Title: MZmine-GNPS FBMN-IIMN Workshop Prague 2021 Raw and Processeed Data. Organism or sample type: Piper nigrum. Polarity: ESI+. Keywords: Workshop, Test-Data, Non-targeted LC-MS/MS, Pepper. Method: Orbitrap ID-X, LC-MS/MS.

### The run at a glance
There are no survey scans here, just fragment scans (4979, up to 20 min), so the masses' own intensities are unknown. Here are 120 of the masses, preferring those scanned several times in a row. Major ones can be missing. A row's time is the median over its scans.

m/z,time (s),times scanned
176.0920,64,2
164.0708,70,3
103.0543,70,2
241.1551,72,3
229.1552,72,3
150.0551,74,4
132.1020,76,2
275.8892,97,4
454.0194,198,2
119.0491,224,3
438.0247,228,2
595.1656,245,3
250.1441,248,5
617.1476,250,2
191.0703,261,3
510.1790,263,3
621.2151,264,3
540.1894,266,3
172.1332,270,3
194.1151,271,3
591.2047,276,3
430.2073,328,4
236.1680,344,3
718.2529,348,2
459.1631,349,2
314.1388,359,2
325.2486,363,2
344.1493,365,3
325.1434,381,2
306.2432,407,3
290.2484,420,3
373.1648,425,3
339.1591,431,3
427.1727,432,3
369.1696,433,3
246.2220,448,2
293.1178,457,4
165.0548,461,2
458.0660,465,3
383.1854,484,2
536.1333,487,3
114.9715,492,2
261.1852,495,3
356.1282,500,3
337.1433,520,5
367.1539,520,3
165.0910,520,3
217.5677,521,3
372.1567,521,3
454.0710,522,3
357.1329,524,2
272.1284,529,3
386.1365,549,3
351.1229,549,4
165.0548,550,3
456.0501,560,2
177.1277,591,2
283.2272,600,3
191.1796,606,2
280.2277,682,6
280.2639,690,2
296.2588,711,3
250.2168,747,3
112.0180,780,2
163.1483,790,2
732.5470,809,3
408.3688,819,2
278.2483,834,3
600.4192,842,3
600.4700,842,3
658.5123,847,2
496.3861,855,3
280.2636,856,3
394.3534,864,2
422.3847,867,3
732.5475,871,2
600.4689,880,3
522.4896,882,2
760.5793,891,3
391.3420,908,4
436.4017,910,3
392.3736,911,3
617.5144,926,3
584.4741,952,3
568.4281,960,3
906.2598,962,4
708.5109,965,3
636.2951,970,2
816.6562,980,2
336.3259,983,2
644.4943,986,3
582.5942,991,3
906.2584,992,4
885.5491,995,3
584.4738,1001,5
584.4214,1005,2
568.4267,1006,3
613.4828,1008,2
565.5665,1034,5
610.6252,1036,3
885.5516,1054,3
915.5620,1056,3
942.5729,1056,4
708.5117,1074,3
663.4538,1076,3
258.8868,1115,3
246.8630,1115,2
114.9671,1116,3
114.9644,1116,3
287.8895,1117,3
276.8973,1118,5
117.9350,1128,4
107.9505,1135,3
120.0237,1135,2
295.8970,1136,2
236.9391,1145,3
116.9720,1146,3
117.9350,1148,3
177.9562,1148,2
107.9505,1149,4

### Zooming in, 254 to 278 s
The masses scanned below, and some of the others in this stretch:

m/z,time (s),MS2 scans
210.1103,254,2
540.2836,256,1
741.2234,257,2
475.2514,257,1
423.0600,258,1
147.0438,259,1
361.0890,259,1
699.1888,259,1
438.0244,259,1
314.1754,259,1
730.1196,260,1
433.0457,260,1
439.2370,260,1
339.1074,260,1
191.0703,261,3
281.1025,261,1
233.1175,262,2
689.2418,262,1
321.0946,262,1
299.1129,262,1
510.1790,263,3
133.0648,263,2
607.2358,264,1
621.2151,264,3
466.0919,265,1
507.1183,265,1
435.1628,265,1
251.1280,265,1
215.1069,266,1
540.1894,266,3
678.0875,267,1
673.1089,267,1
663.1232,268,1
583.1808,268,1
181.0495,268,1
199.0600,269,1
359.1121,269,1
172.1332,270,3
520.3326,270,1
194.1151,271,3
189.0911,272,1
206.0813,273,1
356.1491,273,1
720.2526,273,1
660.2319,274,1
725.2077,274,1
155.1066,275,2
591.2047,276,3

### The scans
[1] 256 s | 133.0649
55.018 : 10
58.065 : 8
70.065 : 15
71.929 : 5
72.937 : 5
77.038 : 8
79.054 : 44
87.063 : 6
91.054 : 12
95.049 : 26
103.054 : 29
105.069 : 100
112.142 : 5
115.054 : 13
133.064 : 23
Level 4: C9H9O+.
Peak assignments:
- 133.064 = C9H9O+ (precursor)
- 115.054 = C9H7+
- 105.069 = C8H9+
- 103.054 = C8H7+
- 95.049 = C6H7O+
- 91.054 = C7H7+
- 79.054 = C6H7+
- 77.038 = C6H5+
- 55.018 = C3H3O+

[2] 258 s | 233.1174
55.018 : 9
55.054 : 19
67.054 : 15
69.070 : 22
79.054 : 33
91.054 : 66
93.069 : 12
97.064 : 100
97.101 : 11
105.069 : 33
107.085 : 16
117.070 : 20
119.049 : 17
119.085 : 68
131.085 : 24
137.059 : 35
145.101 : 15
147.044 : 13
The ion is C14H17O3+. (p = 1.00).
Peak assignments:
- 147.044 = C9H7O2+
- 145.101 = C11H13+
- 137.059 = C8H9O2+
- 131.085 = C10H11+
- 119.085 = C9H11+
- 119.049 = C8H7O+
- 117.070 = C9H9+
- 107.085 = C8H11+
- 105.069 = C8H9+
- 97.101 = C7H13+
- 97.064 = C6H9O+
- 93.069 = C7H9+
- 91.054 = C7H7+
- 79.054 = C6H7+
- 69.070 = C5H9+
- 67.054 = C5H7+
- 55.054 = C4H7+
- 55.018 = C3H3O+

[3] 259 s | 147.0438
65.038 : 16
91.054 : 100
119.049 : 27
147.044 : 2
The ion is C9H7O2+. Possibly formed in the source. (p = 1.00).
Peak assignments:
- 147.044 = C9H7O2+ (precursor)
- 119.049 = C8H7O+
- 91.054 = C7H7+
- 65.038 = C5H5+

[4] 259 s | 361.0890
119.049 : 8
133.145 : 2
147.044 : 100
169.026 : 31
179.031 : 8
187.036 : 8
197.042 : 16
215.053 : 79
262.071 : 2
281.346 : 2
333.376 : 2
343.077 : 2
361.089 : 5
Level 3: C16H18O8 | [M+Na]+ | 1,3,4-trihydroxy-5-[(E)-3-(4-hydroxyphenyl)prop-2-enoyl]oxycyclohexane-1-carboxylic acid or isomer | O=C(C=Cc1ccc(O)cc1)OC1CC(O)(C(=O)O)CC(O)C1O. Belongs to Organic oxygen compounds > Organooxygen compounds.
Peak assignments:
- 361.089 = C16H18NaO8+ (precursor)
- 343.077 = C16H16NaO7+
- 215.053 = C7H12NaO6+
- 197.042 = C7H10NaO5+
- 187.036 = C9H8NaO3+
- 179.031 = C7H8NaO4+
- 169.026 = C9H6NaO2+
- 147.044 = C9H7O2+
- 119.049 = C8H7O+

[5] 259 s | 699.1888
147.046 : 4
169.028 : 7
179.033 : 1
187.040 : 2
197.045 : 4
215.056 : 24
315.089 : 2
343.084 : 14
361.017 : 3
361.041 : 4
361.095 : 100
Elutes with scan 4, and the two masses fit one molecule, C16H18O8, as [M+Na]+ there and [2M+Na]+ here. So this ion is probably C32H36NaO16+.

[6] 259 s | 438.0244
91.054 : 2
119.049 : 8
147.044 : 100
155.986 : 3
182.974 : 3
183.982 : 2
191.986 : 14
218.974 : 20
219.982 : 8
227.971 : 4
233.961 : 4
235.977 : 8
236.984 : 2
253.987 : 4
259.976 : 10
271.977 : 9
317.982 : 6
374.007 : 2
Reads as inorganic or metal-containing ion. (p = 0.80)

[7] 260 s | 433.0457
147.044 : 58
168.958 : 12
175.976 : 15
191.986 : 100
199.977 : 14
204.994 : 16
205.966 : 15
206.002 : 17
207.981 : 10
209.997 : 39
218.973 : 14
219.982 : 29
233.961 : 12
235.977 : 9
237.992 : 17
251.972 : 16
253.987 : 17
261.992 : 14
Reads as metal adduct ion. (p = 0.61)

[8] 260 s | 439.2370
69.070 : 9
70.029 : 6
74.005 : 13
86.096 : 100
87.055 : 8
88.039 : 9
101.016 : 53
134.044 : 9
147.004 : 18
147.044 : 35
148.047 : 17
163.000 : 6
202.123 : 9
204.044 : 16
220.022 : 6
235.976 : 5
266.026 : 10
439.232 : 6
Fragments with one fitting formula: 88.039 C3H6NO2+, 87.055 C3H7N2O+, 86.096 C5H12N+, 70.029 C3H4NO+, 69.070 C5H9+. Often a marker: 86.096 (leucine or isoleucine immonium); isomers are possible.

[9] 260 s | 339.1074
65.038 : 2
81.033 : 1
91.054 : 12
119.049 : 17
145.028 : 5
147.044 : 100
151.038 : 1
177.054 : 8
Appears at about the same time as scan 4, and the two masses fit one molecule, C16H18O8, as [M+Na]+ there and [M+H]+ here. That would make the ion C16H19O8+.
Peak assignments:
- 177.054 = C10H9O3+
- 147.044 = C9H7O2+
- 145.028 = C9H5O2+
- 119.049 = C8H7O+
- 91.054 = C7H7+

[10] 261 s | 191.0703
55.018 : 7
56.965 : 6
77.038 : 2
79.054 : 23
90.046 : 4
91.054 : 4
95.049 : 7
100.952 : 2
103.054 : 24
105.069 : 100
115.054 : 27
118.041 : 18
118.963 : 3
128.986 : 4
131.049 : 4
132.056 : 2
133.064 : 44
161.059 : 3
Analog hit: 6-Methylcoumarin | Cc1ccc2oc(=O)ccc2c1 | [M+H]+ | delta +30.0106 | +CH2O. Likely C11H10O3, observed as [M+H]+. The scaffold is a hypothesis.
Peak assignments:
- 161.059 = C10H9O2+
- 133.064 = C9H9O+
- 131.049 = C9H7O+
- 118.041 = C8H6O+•
- 115.054 = C9H7+
- 105.069 = C8H9+
- 103.054 = C8H7+
- 95.049 = C6H7O+
- 91.054 = C7H7+
- 79.054 = C6H7+
- 77.038 = C6H5+

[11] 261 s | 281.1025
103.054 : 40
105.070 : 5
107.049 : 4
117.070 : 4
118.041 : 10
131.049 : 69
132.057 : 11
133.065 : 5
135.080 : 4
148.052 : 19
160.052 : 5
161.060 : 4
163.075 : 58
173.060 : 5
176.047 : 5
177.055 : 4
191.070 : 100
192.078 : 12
C14H17O6+; most likely C14H16O6 as [M+H]+. No structure assigned. (p = 0.78).
Peak assignments:
- 192.078 = C11H12O3+•
- 191.070 = C11H11O3+
- 177.055 = C10H9O3+
- 173.060 = C11H9O2+
- 163.075 = C10H11O2+
- 161.060 = C10H9O2+
- 148.052 = C9H8O2+•
- 135.080 = C9H11O+
- 133.065 = C9H9O+
- 132.057 = C9H8O+•
- 131.049 = C9H7O+
- 107.049 = C7H7O+
- 105.070 = C8H9+
- 103.054 = C8H7+

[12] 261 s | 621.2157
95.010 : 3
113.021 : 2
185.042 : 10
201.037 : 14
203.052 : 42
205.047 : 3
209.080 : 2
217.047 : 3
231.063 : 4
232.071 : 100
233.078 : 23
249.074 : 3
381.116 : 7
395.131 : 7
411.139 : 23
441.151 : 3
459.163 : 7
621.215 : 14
C28H38NaO14+; most likely C28H38O14 as [M+Na]+. No structure assigned. (p = 0.99).
Peak assignments:
- 621.215 = C28H38NaO14+ (precursor)
- 411.139 = C21H24NaO7+
- 395.131 = C17H24NaO9+
- 381.116 = C18H21O9+
- 233.078 = C11H14NaO4+
- 232.071 = C11H13NaO4+•
- 203.052 = C6H12NaO6+
- 201.037 = C6H10NaO6+
- 185.042 = C6H10NaO5+
Ranked candidates for C28H38O14 [M+Na]+:
- COc1cc(C(OC2OC(CO)C(O)C(O)C2O)C(CO)Oc2c(OC)cc(C=CCO)cc2OC)cc(OC)c1O, p=0.49
- COc1cc(C(O)C(COC2OC(CO)C(O)C(O)C2O)Oc2c(OC)cc(CC=CO)cc2OC)cc(OC)c1O, p=0.10
- COc1cc(C(O)C(COC2C(O)OC(CO)C(O)C2O)Oc2c(OC)cc(C=CCO)cc2OC)cc(OC)c1O, p=0.04
- something else, p=0.37

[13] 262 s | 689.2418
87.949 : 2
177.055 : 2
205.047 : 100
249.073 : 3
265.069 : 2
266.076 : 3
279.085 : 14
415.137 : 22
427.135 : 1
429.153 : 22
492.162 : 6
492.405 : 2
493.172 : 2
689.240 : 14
C32H42NaO15+; most likely C32H42O15 as [M+Na]+. No structure assigned. (p = 0.81).
Peak assignments:
- 689.240 = C32H42NaO15+ (precursor)
- 429.153 = C23H25O8+
- 415.137 = C22H23O8+
- 279.085 = C14H15O6+
- 205.047 = C9H10NaO4+
Ranked candidates for C32H42O15 [M+Na]+:
- COc1cc(C(O)C(CO)Oc2c(OC)cc(C(O)C(CO)Oc3c(OC)cc(C(O)C(O)CO)cc3OC)cc2OC)ccc1O (in silico), p=0.13
- something else, p=0.87

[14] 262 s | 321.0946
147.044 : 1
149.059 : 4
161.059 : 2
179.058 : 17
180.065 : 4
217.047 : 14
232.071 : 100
C14H18NaO7+; most likely C14H18O7 as [M+Na]+. No structure assigned. Another ion of the same compound would help confirm this. (p = 0.89).
Peak assignments:
- 232.071 = C11H13NaO4+•
- 217.047 = C10H10NaO4+

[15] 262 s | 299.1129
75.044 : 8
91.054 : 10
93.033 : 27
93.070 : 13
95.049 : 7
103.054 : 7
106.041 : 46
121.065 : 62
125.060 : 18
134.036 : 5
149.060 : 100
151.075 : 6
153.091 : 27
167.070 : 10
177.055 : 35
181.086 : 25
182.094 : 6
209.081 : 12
Comes out with scan 14, and the two masses fit one molecule, C14H18O7, as [M+Na]+ there and [M+H]+ here. That would make the ion C14H19O7+.
Peak assignments:
- 209.081 = C11H13O4+
- 181.086 = C10H13O3+
- 177.055 = C10H9O3+
- 167.070 = C9H11O3+
- 153.091 = C9H13O2+
- 151.075 = C9H11O2+
- 149.060 = C9H9O2+
- 125.060 = C7H9O2+
- 121.065 = C8H9O+
- 106.041 = C7H6O+•
- 103.054 = C8H7+
- 95.049 = C6H7O+
- 93.070 = C7H9+
- 93.033 = C6H5O+
- 91.054 = C7H7+
- 75.044 = C3H7O2+

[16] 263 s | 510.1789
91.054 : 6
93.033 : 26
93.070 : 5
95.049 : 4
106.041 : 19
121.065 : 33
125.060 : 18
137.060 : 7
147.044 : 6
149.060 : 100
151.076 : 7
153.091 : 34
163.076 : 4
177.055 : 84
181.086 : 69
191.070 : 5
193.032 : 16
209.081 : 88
Best ion formula, uncertain: C24H32NO9S+. A better scan would help confirm this. (p = 0.76).
Peak assignments:
- 209.081 = C11H13O4+
- 193.032 = C10H9O2S+
- 191.070 = C11H11O3+
- 181.086 = C10H13O3+
- 177.055 = C10H9O3+
- 163.076 = C10H11O2+
- 153.091 = C9H13O2+
- 151.076 = C9H11O2+
- 149.060 = C9H9O2+
- 147.044 = C9H7O2+
- 137.060 = C8H9O2+
- 125.060 = C7H9O2+
- 121.065 = C8H9O+
- 106.041 = C7H6O+•
- 95.049 = C6H7O+
- 93.070 = C7H9+
- 93.033 = C6H5O+
- 91.054 = C7H7+

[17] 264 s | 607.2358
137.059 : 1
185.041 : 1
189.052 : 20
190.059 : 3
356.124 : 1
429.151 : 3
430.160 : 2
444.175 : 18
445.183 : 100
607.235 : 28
C28H40NaO13+; most likely C28H40O13 as [M+Na]+. No structure assigned. (p = 0.96). Likely class: Lignan glycosides.
Peak assignments:
- 607.235 = C28H40NaO13+ (precursor)
- 445.183 = C22H30NaO8+
- 444.175 = C22H29NaO8+•
- 189.052 = C9H10NaO3+
Ranked candidates for C28H40O13 [M+Na]+:
- COc1cc(CC(CO)C(CO)Cc2cc(OC)c(OC3OC(CO)C(O)C(O)C3O)c(OC)c2)cc(OC)c1O, p=0.45
- COCC(Cc1cc(OC)c(O)c(OC)c1)C(COC1OC(CO)C(O)C(O)C1O)Cc1cc(O)c(O)c(OC)c1, p=0.04
- COc1cc(CC(CO)C(COC2OC(CO)C(O)C(O)C2O)Cc2cc(OC)c(O)c(OC)c2)cc(OC)c1O, p=0.03
- something else, p=0.48

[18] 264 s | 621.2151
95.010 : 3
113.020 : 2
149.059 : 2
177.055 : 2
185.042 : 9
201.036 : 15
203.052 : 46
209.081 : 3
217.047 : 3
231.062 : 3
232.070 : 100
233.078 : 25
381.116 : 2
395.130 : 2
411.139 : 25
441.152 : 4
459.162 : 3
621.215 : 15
C28H38NaO14+; most likely C28H38O14 as [M+Na]+. No structure assigned. (p = 0.99).
Peak assignments:
- 621.215 = C28H38NaO14+ (precursor)
- 411.139 = C21H24NaO7+
- 233.078 = C11H14NaO4+
- 232.070 = C11H13NaO4+•
- 203.052 = C6H12NaO6+
- 201.036 = C6H10NaO6+
- 185.042 = C6H10NaO5+
Ranked candidates for C28H38O14 [M+Na]+:
- COc1cc(C(OC2OC(CO)C(O)C(O)C2O)C(CO)Oc2c(OC)cc(C=CCO)cc2OC)cc(OC)c1O, p=0.49
- COc1cc(C(O)C(COC2OC(CO)C(O)C(O)C2O)Oc2c(OC)cc(CC=CO)cc2OC)cc(OC)c1O, p=0.10
- COc1cc(C(O)C(COC2C(O)OC(CO)C(O)C2O)Oc2c(OC)cc(C=CCO)cc2OC)cc(OC)c1O, p=0.04
- something else, p=0.37

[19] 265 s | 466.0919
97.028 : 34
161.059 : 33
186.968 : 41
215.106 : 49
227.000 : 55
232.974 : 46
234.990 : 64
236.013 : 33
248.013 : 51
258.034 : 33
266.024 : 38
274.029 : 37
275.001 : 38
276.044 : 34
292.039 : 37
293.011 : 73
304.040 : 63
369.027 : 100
Ranked ion formulas (unconfirmed): C19H20N3O9S+, score 0.69. Top candidate: [M+H]+ of C19H19N3O9S. If C19H20N3O9S+: assigned product ions: 369.027 C15H13O9S+, 304.040 C9H10N3O9+, 293.011 C13H9O6S+, 275.001 C13H7O5S+, 258.034 C8H8N3O7+, 234.990 C7H7O7S+, 232.974 C7H5O7S+, 227.000 C9H7O5S+, 215.106 C14H15O2+, 161.059 C10H9O2+, 97.028 C5H5O2+.

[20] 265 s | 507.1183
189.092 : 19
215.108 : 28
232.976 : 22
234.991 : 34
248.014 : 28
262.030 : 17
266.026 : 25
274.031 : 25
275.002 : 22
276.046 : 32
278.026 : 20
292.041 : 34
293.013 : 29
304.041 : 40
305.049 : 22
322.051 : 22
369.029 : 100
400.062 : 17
No confident match or formula.

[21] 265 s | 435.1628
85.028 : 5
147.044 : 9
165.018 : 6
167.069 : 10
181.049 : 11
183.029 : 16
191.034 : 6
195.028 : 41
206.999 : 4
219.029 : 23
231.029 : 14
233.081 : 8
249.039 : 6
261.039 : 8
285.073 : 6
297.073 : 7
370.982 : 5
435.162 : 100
Fragments with one fitting formula: 85.028 C4H5O2+.

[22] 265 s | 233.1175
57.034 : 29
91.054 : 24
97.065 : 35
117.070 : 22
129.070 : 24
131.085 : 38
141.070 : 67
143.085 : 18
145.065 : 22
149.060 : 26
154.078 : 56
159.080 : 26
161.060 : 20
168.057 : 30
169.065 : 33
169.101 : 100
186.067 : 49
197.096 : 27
The ion is C14H17O3+. (p = 1.00).
Peak assignments:
- 197.096 = C14H13O+
- 186.067 = C12H10O2+•
- 169.101 = C13H13+
- 169.065 = C12H9O+
- 168.057 = C12H8O+•
- 161.060 = C10H9O2+
- 159.080 = C11H11O+
- 154.078 = C12H10+•
- 149.060 = C9H9O2+
- 145.065 = C10H9O+
- 143.085 = C11H11+
- 141.070 = C11H9+
- 131.085 = C10H11+
- 129.070 = C10H9+
- 117.070 = C9H9+
- 97.065 = C6H9O+
- 91.054 = C7H7+
- 57.034 = C3H5O+

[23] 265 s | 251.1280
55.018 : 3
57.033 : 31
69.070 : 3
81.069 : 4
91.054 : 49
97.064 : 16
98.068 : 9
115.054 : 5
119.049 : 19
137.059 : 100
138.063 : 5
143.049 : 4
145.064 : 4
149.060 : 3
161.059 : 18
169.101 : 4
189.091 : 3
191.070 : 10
The ion is C14H19O4+. (p = 1.00).
Peak assignments:
- 191.070 = C11H11O3+
- 161.059 = C10H9O2+
- 145.064 = C10H9O+
- 137.059 = C8H9O2+
- 119.049 = C8H7O+
- 115.054 = C9H7+
- 97.064 = C6H9O+
- 91.054 = C7H7+
- 57.033 = C3H5O+

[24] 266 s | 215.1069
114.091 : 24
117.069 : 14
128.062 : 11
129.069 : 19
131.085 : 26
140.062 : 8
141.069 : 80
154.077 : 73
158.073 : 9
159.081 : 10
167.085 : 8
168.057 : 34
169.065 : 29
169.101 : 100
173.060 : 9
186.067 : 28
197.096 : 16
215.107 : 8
The ion is C14H15O2+. (p = 1.00).
Peak assignments:
- 215.107 = C14H15O2+ (precursor)
- 197.096 = C14H13O+
- 186.067 = C12H10O2+•
- 173.060 = C11H9O2+
- 169.101 = C13H13+
- 169.065 = C12H9O+
- 168.057 = C12H8O+•
- 167.085 = C13H11+
- 159.081 = C11H11O+
- 154.077 = C12H10+•
- 141.069 = C11H9+
- 131.085 = C10H11+
- 129.069 = C10H9+
- 128.062 = C10H8+•
- 117.069 = C9H9+

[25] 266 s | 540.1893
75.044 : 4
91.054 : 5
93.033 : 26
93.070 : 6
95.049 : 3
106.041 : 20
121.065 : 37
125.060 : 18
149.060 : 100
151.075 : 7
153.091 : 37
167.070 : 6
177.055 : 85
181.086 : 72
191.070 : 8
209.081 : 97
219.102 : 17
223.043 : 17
Fragments with one fitting formula: 167.070 C9H11O3+, 153.091 C9H13O2+, 151.075 C9H11O2+, 125.060 C7H9O2+, 121.065 C8H9O+, 93.070 C7H9+, 93.033 C6H5O+, 91.054 C7H7+.

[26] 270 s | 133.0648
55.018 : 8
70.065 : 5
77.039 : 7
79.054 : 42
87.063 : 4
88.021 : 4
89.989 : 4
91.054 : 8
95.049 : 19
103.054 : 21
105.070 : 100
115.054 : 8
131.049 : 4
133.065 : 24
The ion is C9H9O+. (p = 1.00).
Peak assignments:
- 133.065 = C9H9O+ (precursor)
- 115.054 = C9H7+
- 105.070 = C8H9+
- 103.054 = C8H7+
- 95.049 = C6H7O+
- 91.054 = C7H7+
- 79.054 = C6H7+
- 77.039 = C6H5+
- 55.018 = C3H3O+

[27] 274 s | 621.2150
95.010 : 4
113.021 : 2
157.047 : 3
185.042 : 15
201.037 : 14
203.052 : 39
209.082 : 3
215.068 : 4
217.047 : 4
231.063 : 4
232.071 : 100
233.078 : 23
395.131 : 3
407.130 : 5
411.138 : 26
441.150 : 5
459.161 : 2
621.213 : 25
C28H38NaO14+; most likely C28H38O14 as [M+Na]+. No structure assigned. (p = 0.99).
Peak assignments:
- 621.213 = C28H38NaO14+ (precursor)
- 441.150 = C22H26NaO8+
- 407.130 = C18H24NaO9+
- 233.078 = C11H14NaO4+
- 232.071 = C11H13NaO4+•
- 231.063 = C11H12NaO4+
- 215.068 = C11H12NaO3+
- 203.052 = C6H12NaO6+
- 201.037 = C6H10NaO6+
- 185.042 = C6H10NaO5+
- 95.010 = C3H4NaO2+
Ranked candidates for C28H38O14 [M+Na]+:
- COc1cc(C(OC2OC(CO)C(O)C(O)C2O)C(CO)Oc2c(OC)cc(C=CCO)cc2OC)cc(OC)c1O, p=0.49
- COc1cc(C(O)C(COC2OC(CO)C(O)C(O)C2O)Oc2c(OC)cc(CC=CO)cc2OC)cc(OC)c1O, p=0.10
- COc1cc(C(O)C(COC2C(O)OC(CO)C(O)C2O)Oc2c(OC)cc(C=CCO)cc2OC)cc(OC)c1O, p=0.04
- something else, p=0.37

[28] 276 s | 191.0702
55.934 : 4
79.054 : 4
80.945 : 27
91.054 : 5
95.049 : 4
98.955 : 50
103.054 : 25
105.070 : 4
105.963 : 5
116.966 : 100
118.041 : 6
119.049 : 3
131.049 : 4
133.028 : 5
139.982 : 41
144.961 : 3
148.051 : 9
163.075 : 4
Best ion formula, uncertain: C11H11O3+. Much of the strong signal is not assigned to this ion.

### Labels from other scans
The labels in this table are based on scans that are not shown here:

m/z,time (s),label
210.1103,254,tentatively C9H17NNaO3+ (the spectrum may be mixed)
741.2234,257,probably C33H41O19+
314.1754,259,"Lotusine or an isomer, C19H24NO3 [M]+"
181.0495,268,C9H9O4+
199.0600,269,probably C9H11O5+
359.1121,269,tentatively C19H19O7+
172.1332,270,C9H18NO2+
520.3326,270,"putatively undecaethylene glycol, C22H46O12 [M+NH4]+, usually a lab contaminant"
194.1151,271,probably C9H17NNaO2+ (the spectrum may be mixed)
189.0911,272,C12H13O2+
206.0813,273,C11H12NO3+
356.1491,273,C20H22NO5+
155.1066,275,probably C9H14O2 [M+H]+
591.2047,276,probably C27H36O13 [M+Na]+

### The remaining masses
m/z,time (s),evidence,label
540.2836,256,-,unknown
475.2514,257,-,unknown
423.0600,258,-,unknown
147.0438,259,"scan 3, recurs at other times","C9H7O2+ (perhaps background, or a peak's tail)"
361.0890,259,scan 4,"tentatively 1,3,4-trihydroxy-5-[(E)-3-(4-hydroxyphenyl)prop-2-enoyl]oxycyclohexane-1-carboxylic acid or an isomer, C16H18O8 [M+Na]+"
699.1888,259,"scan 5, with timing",probably [2M+Na]+ of the molecule that gives 361.0890 (C16H18O8)
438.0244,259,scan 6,probably an inorganic or metal-containing ion
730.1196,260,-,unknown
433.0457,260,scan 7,probably a metal adduct ion
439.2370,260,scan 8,unknown
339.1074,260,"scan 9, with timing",probably [M+H]+ of the molecule that gives 361.0890 (C16H18O8)
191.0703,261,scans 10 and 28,probably C11H10O3 [M+H]+
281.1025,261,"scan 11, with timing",probably [M+H-H2O]+ of the molecule that gives 299.1129 (C14H18O7)
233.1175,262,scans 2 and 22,C14H17O3+
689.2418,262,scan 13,probably C32H42O15 [M+Na]+
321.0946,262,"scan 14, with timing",probably [M+Na]+ of the molecule that gives 299.1129 (C14H18O7)
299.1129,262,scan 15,probably C14H18O7 [M+H]+
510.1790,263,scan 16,tentatively C24H32NO9S+
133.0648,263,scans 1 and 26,C9H9O+
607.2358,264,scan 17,probably C28H40O13 [M+Na]+
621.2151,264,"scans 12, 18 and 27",probably C28H38O14 [M+Na]+
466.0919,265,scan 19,unknown
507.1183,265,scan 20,unknown
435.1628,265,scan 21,unknown
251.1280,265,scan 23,C14H19O4+
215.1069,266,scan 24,C14H15O2+
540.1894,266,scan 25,unknown
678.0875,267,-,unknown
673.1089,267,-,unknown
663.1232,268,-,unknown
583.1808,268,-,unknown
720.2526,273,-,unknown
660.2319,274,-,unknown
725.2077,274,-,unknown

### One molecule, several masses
- At 259 s, 3 masses probably come from one molecule, tentatively 1,3,4-trihydroxy-5-[(E)-3-(4-hydroxyphenyl)prop-2-enoyl]oxycyclohexane-1-carboxylic acid or an isomer (C16H18O8): 361.0890 [M+Na]+, 339.1074 [M+H]+ and 699.1888 [2M+Na]+.
- At 262 s, 3 masses probably come from one molecule, C14H18O7: 299.1129 [M+H]+, 321.0946 [M+Na]+ and 281.1025 [M+H-H2O]+.